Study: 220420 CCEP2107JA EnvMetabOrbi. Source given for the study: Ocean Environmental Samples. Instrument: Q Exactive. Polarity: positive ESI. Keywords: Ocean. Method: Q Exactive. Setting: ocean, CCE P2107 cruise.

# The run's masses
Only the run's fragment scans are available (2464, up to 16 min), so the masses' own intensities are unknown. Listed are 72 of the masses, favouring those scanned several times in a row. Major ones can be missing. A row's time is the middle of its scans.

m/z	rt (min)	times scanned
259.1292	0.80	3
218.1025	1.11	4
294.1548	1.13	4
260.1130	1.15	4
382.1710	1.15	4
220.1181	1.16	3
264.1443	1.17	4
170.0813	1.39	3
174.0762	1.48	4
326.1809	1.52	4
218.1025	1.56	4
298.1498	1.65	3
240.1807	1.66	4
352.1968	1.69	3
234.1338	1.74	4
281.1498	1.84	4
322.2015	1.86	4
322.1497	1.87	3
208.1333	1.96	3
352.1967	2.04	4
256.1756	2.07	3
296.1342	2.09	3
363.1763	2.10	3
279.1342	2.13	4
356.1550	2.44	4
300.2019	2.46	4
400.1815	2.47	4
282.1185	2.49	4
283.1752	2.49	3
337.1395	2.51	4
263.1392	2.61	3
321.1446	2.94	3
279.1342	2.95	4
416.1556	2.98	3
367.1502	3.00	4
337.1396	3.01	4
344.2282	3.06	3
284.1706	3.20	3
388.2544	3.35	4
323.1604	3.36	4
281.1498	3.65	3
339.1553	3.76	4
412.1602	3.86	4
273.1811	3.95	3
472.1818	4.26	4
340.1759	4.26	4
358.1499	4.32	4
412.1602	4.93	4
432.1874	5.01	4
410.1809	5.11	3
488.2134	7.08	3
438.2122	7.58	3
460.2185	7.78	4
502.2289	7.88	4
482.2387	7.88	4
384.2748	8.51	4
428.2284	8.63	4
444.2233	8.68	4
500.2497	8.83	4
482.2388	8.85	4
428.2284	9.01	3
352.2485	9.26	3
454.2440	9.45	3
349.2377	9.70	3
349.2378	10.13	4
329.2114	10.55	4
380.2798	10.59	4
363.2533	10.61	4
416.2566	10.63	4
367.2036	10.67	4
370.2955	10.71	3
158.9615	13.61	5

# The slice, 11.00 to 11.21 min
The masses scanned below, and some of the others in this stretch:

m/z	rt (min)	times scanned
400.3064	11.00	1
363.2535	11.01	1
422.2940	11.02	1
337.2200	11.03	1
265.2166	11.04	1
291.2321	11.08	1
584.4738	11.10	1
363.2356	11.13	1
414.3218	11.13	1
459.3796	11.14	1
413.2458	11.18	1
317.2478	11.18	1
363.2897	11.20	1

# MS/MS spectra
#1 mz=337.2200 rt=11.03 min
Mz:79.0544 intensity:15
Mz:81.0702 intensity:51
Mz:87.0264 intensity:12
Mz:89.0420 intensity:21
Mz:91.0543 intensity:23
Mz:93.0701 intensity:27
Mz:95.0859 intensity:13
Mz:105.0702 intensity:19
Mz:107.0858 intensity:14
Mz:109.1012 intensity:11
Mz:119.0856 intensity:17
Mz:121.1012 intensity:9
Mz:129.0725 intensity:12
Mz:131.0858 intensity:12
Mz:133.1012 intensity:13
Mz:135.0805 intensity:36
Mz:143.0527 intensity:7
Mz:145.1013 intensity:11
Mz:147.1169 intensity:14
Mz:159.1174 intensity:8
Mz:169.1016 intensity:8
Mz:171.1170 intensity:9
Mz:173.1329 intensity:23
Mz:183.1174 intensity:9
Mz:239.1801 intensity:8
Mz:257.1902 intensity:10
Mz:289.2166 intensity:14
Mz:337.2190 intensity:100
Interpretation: Mass differences fit CH4S to 289.2166. Small ions: 173.1329 C13H17+, 135.0805 C9H11O+, 93.0701 C7H9+, 91.0543 C7H7+, 81.0702 C6H9+. Tentative formulas, best first: C20H33O2S+ 0.88. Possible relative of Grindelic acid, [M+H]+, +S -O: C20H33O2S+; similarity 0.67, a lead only.

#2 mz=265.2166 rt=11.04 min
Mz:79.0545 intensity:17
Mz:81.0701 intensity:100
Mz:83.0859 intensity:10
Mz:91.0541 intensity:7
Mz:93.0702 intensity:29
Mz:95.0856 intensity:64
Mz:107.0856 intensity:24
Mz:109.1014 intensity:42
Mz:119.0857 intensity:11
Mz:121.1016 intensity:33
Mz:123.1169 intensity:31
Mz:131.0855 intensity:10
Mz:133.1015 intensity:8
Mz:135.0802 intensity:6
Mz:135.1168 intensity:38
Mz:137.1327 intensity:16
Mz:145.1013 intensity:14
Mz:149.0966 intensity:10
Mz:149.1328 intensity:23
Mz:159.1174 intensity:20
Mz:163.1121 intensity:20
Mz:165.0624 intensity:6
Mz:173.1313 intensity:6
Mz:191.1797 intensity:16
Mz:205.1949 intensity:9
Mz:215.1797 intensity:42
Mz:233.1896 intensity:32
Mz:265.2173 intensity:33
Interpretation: The ion is C17H29O2+. Class: Fatty Acyls.

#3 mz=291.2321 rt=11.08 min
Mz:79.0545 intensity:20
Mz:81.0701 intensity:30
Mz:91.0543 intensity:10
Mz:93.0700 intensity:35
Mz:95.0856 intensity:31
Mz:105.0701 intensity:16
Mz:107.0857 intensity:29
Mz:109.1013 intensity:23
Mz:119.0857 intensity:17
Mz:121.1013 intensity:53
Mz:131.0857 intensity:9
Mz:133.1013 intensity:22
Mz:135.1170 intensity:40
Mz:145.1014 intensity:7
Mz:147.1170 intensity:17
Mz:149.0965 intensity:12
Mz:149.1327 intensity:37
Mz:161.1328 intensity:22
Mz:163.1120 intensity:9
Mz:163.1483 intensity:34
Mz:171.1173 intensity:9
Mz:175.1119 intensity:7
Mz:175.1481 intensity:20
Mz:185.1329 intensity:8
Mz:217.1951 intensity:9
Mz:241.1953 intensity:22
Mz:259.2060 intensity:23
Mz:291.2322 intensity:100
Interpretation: The ion is C19H31O2+. Class: Fatty Acyls.

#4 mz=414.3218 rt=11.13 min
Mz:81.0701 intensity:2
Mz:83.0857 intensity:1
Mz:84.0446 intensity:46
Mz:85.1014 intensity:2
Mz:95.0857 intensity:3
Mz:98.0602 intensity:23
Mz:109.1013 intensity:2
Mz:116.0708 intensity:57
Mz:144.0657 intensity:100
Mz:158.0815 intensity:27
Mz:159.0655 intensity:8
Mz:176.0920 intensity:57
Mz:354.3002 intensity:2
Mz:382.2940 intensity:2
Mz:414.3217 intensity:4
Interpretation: The ion is C23H44NO5+. Class: Carboxylic acids and derivatives.

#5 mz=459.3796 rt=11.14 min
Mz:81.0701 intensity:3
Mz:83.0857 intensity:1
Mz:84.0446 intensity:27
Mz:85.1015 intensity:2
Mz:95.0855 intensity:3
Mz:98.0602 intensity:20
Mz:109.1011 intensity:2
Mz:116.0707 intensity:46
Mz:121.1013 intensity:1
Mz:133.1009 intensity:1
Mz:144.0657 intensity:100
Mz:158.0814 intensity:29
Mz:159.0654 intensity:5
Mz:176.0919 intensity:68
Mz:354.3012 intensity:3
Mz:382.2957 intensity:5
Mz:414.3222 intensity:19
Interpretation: The ion is C25H51N2O5+.

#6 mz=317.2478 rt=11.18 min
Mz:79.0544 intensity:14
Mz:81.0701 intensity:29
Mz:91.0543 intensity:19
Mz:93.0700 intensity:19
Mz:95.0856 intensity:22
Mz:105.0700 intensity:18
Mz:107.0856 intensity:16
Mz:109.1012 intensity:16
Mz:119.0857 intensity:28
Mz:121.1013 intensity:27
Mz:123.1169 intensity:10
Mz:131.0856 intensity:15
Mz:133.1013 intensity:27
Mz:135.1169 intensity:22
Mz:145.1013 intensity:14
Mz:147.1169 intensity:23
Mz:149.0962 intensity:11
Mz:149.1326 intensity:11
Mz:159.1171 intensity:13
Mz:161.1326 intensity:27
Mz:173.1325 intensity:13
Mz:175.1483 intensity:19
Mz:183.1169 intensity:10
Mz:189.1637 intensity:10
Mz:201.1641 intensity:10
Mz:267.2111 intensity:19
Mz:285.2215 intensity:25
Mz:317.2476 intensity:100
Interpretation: The ion is C21H33O2+.

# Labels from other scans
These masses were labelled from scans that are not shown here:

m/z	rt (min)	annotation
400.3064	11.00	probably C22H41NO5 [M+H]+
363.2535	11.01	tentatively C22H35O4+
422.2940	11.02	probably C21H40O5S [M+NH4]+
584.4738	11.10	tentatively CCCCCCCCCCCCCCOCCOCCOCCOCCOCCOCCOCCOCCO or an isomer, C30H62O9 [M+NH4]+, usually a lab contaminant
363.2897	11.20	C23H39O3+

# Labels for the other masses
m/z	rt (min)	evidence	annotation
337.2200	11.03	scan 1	unknown
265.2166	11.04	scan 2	C17H29O2+
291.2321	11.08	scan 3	C19H31O2+
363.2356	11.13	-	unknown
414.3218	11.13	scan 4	C23H44NO5+
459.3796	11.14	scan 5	C25H51N2O5+
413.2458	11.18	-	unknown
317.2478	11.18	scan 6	C21H33O2+